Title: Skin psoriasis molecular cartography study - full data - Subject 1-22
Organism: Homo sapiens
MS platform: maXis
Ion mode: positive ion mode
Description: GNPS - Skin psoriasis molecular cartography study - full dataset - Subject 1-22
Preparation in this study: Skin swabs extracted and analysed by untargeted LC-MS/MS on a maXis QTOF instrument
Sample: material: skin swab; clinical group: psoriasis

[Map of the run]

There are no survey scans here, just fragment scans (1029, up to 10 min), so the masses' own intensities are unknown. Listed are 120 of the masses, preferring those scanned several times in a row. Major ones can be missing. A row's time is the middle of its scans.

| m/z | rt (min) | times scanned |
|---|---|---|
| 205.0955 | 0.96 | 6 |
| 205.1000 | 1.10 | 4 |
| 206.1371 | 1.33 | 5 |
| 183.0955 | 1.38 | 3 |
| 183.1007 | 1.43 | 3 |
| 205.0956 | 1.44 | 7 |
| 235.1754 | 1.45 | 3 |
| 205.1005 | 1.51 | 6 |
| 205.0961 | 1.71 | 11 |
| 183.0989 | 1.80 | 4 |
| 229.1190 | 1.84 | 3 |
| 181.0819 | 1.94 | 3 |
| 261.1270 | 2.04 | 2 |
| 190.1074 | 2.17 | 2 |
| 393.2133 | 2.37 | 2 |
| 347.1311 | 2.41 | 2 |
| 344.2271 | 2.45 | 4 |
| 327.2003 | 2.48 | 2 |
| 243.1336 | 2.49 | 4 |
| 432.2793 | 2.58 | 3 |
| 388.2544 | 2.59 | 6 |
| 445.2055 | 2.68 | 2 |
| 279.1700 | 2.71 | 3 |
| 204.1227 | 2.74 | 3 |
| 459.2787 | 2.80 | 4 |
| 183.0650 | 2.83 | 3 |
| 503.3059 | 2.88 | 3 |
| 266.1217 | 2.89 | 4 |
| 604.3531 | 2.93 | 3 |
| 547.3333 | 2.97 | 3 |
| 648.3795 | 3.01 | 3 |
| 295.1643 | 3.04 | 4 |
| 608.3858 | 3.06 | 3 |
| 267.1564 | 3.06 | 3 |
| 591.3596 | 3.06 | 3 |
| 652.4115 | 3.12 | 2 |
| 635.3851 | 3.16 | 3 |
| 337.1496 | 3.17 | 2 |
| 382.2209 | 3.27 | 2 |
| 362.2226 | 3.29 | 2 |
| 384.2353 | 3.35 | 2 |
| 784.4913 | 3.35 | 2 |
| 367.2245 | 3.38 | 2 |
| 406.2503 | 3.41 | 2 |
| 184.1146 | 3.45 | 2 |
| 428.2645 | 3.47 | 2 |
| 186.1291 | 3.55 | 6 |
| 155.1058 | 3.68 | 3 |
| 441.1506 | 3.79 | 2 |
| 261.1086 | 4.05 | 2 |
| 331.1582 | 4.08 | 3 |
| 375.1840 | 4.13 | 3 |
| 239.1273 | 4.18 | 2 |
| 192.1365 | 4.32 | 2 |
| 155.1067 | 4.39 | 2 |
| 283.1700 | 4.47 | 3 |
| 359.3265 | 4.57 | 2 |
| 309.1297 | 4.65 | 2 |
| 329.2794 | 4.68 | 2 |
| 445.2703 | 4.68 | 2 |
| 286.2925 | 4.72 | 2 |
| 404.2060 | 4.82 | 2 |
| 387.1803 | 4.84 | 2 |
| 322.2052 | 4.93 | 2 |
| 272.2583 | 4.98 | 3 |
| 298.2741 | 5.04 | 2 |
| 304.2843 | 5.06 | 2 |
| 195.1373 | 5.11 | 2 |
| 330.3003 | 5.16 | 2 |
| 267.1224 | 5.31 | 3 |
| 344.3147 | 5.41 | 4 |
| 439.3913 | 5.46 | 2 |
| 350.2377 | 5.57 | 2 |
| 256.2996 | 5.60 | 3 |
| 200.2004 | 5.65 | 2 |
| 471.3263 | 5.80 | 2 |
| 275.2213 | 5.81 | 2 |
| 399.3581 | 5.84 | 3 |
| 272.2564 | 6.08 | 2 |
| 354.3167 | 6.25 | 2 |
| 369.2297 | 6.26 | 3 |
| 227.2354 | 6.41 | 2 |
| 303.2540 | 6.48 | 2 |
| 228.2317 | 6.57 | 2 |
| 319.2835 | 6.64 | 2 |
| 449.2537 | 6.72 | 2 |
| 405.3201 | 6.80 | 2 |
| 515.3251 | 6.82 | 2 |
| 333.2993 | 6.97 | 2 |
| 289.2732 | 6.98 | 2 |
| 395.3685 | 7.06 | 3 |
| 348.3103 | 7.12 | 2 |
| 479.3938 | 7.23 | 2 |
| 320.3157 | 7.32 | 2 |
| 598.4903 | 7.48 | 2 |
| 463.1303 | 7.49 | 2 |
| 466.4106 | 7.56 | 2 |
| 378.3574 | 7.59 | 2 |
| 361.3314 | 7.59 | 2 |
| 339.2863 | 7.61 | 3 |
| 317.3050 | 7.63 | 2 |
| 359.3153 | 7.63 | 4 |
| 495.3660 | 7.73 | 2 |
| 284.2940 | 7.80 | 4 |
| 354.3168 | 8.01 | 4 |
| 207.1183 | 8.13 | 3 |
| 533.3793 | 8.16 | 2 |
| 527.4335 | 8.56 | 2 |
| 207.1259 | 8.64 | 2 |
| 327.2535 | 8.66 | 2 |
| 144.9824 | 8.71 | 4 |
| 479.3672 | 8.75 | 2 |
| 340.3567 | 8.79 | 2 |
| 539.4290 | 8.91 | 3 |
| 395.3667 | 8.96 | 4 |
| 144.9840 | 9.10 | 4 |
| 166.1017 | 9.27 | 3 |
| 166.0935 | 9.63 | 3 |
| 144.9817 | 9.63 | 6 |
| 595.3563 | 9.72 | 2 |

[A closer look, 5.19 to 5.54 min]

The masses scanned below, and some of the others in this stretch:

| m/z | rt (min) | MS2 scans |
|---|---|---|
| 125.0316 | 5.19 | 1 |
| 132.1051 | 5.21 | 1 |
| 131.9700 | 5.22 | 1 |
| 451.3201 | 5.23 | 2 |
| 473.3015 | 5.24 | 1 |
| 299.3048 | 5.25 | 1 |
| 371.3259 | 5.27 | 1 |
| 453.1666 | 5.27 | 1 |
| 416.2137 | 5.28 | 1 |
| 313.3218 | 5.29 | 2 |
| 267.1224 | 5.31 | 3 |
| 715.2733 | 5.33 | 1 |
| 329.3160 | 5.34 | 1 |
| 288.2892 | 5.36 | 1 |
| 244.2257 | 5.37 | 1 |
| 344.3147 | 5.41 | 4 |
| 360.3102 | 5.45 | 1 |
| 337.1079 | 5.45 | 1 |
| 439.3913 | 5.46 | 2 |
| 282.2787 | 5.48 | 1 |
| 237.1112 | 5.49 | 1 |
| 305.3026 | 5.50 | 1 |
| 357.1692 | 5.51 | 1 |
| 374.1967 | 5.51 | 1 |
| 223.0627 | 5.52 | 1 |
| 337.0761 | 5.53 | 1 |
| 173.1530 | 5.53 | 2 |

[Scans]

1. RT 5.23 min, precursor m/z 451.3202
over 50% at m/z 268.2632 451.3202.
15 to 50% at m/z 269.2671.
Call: [M+H]+ of C22H46N2O5S; a weak lead is CCCCCCCCCCCCCC(=O)NCCC[N+](C)(C)CC(O)CS(=O)(=O)[O-] or something close to it.
Fragment ions:
- m/z 451.3202 C22H47N2O5S+ (precursor)
- m/z 268.2632 C17H34NO+

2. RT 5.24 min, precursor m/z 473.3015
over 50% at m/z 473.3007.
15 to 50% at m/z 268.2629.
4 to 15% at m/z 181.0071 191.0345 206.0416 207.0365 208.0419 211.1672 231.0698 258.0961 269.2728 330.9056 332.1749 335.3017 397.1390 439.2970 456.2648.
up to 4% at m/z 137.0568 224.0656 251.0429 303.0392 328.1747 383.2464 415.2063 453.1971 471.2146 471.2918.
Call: Appears at about the same time as scan 1, and the two masses fit one molecule, C22H46N2O5S, as [M+H]+ there and [M+Na]+ here. [M+Na]+ of C22H46N2O5S; a weak lead is CCCCCCCCCCCCCC(=O)NCCC[N+](C)(C)CC(O)CS(=O)(=O)[O-] or something close to it. This ion alone may not settle the call.
Fragment ions:
- m/z 473.3007 C22H46N2NaO5S+ (precursor)
- m/z 335.3017 C19H40N2NaO+
- m/z 268.2629 C17H34NO+
- m/z 231.0698 C10H15O4S+
- m/z 211.1672 C11H24NaO2+

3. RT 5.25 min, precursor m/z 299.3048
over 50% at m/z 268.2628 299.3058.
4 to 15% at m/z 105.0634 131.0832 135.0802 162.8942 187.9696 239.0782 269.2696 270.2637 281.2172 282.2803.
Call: C18H39N2O+; most likely C18H38N2O as [M+H]+. No structure assigned.
Chance of each structure for C18H38N2O [M+H]+:
- N-[3-(methylamino)propyl]tetradecanamide, CCCCCCCCCCCCCC(=O)NCCCNC (0.20)
- other (0.80)
Fragment ions:
- m/z 299.3058 C18H39N2O+ (precursor)
- m/z 282.2803 C18H36NO+
- m/z 268.2628 C17H34NO+

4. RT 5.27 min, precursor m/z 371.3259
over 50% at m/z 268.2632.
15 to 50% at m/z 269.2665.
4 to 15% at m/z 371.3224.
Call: Best ion formula, uncertain: C21H43N2O3+.
Fragment ions:
- m/z 371.3224 C21H43N2O3+ (precursor)
- m/z 268.2632 C17H34NO+

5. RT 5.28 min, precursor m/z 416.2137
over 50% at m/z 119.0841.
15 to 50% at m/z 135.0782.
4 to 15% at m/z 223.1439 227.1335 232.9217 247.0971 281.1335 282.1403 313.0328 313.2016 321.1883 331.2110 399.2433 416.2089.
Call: Best ion formula, uncertain: C24H31O6+. The selected precursor is its M+1 isotope peak.

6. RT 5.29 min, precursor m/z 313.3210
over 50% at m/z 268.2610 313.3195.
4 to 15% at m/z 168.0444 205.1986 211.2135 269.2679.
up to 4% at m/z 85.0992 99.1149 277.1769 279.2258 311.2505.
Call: Ion formula C19H41N2O+; adduct and structure open. This scan alone may not settle the call.

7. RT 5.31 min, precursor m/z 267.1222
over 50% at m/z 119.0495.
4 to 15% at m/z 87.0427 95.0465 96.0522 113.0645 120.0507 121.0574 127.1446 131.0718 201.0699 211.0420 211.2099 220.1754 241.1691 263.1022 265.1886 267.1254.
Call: Ion formula C14H19O5+; adduct and structure open. This scan alone may not settle the call.
Fragment ions:
- m/z 267.1254 C14H19O5+ (precursor)
- m/z 119.0495 C8H7O+
- m/z 87.0427 C4H7O2+

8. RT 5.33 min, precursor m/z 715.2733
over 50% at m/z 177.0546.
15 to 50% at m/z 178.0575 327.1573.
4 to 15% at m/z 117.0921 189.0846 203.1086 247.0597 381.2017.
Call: [M+H]+ of C40H42O12; best candidate, uncertain: COc1cc(C=CC(=O)OCC(Cc2ccc(O)c(OC)c2)C(COC(=O)C=Cc2ccc(O)c(OC)c2)Cc2ccc(O)c(OC)c2)ccc1O.
Chance of each structure for C40H42O12 [M+H]+:
- COc1cc(C=CC(=O)OCC(Cc2ccc(O)c(OC)c2)C(COC(=O)C=Cc2ccc(O)c(OC)c2)Cc2ccc(O)c(OC)c2)ccc1O (0.67)
- COc1ccc(C=CC(=O)OCC(Cc2ccc(O)c(OC)c2)C(COC(=O)C=Cc2ccc(O)c(OC)c2)Cc2ccc(O)c(OC)c2)cc1O (0.04)
- other (0.29)
Fragment ions:
- m/z 327.1573 C20H23O4+
- m/z 247.0597 C13H11O5+
- m/z 177.0546 C10H9O3+
- m/z 117.0921 C6H13O2+

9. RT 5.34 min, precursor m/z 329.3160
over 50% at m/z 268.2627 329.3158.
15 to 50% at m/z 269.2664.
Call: [M+H]+ of C19H40N2O2; probably N,N-dimethyl-3-(tetradecanoylamino)propan-1-amine oxide, CCCCCCCCCCCCCC(=O)NCCC[N+](C)(C)[O-] or a near isomer.
Fragment ions:
- m/z 329.3158 C19H41N2O2+ (precursor)
- m/z 268.2627 C17H34NO+

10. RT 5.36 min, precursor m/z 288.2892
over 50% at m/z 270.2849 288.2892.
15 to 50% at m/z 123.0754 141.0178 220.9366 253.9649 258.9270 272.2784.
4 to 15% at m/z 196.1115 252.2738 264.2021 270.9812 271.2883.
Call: Best ion formula, uncertain: C17H38NO2+. Some main peaks are unassigned, so the spectrum may be mixed.

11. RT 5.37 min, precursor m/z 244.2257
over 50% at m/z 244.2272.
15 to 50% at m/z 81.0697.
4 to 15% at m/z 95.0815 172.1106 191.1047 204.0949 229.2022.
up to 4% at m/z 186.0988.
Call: Best ion formula, uncertain: C14H30NO2+.

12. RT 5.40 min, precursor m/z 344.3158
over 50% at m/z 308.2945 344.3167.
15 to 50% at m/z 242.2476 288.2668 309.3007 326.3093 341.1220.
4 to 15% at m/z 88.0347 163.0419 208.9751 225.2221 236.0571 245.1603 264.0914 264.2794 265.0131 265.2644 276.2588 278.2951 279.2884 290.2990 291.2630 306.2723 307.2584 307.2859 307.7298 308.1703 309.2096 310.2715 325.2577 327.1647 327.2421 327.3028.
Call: Ion formula C20H42NO3+; adduct and structure open.
Fragment ions:
- m/z 344.3167 C20H42NO3+ (precursor)
- m/z 310.2715 C19H36NO2+
- m/z 308.2945 C20H38NO+
- m/z 242.2476 C15H32NO+
- m/z 225.2221 C15H29O+

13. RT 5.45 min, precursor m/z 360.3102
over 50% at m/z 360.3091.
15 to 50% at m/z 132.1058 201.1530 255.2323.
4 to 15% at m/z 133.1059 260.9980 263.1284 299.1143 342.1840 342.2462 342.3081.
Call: Best ion formula, uncertain: C20H42NO4+.

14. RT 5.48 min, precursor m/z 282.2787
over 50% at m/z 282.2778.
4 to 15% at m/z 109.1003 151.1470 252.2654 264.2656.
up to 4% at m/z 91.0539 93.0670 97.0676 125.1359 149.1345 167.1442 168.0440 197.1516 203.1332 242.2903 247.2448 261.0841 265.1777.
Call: Ion formula C18H36NO+; adduct and structure open.

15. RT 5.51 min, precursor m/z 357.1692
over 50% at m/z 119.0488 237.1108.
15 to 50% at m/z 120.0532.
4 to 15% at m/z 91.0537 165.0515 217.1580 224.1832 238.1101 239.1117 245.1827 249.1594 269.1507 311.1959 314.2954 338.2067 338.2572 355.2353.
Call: Best ion formula, uncertain: C21H25O5+. This scan alone may not settle the call.
Fragment ions:
- m/z 237.1108 C13H17O4+
- m/z 217.1580 C15H21O+
- m/z 119.0488 C8H7O+
- m/z 91.0537 C7H7+

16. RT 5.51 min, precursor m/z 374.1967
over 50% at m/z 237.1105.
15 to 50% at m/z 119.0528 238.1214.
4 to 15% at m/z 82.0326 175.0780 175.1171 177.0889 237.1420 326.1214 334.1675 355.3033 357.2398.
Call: Best ion formula, uncertain: C21H28NO5+.
Fragment ions:
- m/z 238.1214 C16H16NO+
- m/z 237.1105 C13H17O4+

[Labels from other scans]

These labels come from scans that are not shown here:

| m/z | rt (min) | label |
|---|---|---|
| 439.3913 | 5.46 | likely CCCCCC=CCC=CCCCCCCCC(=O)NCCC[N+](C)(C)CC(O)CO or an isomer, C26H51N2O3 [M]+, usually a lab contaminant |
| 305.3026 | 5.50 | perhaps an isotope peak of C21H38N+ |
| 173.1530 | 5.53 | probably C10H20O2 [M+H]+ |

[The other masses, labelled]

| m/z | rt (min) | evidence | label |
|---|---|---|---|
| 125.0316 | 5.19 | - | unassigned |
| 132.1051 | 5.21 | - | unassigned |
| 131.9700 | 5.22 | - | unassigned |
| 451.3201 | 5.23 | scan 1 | tentatively CCCCCCCCCCCCCC(=O)NCCC[N+](C)(C)CC(O)CS(=O)(=O)[O-] or an isomer, C22H46N2O5S [M+H]+, usually a lab contaminant |
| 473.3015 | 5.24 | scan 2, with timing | probably [M+Na]+ of the molecule that gives 451.3201 (C22H46N2O5S), usually a lab contaminant |
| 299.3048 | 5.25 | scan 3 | probably C18H38N2O [M+H]+ |
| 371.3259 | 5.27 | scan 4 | tentatively C21H43N2O3+ |
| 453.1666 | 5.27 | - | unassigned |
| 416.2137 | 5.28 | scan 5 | perhaps an isotope peak of C24H31O6+ |
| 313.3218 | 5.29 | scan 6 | probably C19H41N2O+ |
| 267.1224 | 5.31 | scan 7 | probably C14H19O5+ |
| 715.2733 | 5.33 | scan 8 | tentatively COc1cc(C=CC(=O)OCC(Cc2ccc(O)c(OC)c2)C(COC(=O)C=Cc2ccc(O)c(OC)c2)Cc2ccc(O)c(OC)c2)ccc1O, C40H42O12 [M+H]+ |
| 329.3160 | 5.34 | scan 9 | likely N,N-dimethyl-3-(tetradecanoylamino)propan-1-amine oxide or an isomer, C19H40N2O2 [M+H]+, usually a lab contaminant |
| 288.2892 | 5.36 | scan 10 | tentatively C17H38NO2+ (the spectrum may be mixed) |
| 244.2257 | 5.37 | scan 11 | tentatively C14H30NO2+ |
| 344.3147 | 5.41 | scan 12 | C20H42NO3+ |
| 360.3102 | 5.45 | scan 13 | tentatively C20H42NO4+ |
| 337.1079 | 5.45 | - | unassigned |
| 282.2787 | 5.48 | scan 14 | probably C18H36NO+ |
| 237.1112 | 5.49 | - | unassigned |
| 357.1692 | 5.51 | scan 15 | tentatively C21H25O5+ |
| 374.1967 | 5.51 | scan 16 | tentatively C21H28NO5+ |
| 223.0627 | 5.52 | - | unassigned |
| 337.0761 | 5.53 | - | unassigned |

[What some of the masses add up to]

- At 5.23 min, 2 masses probably come from one molecule, tentatively CCCCCCCCCCCCCC(=O)NCCC[N+](C)(C)CC(O)CS(=O)(=O)[O-] or an isomer (C22H46N2O5S), usually a lab contaminant: 451.3201 [M+H]+ and 473.3015 [M+Na]+.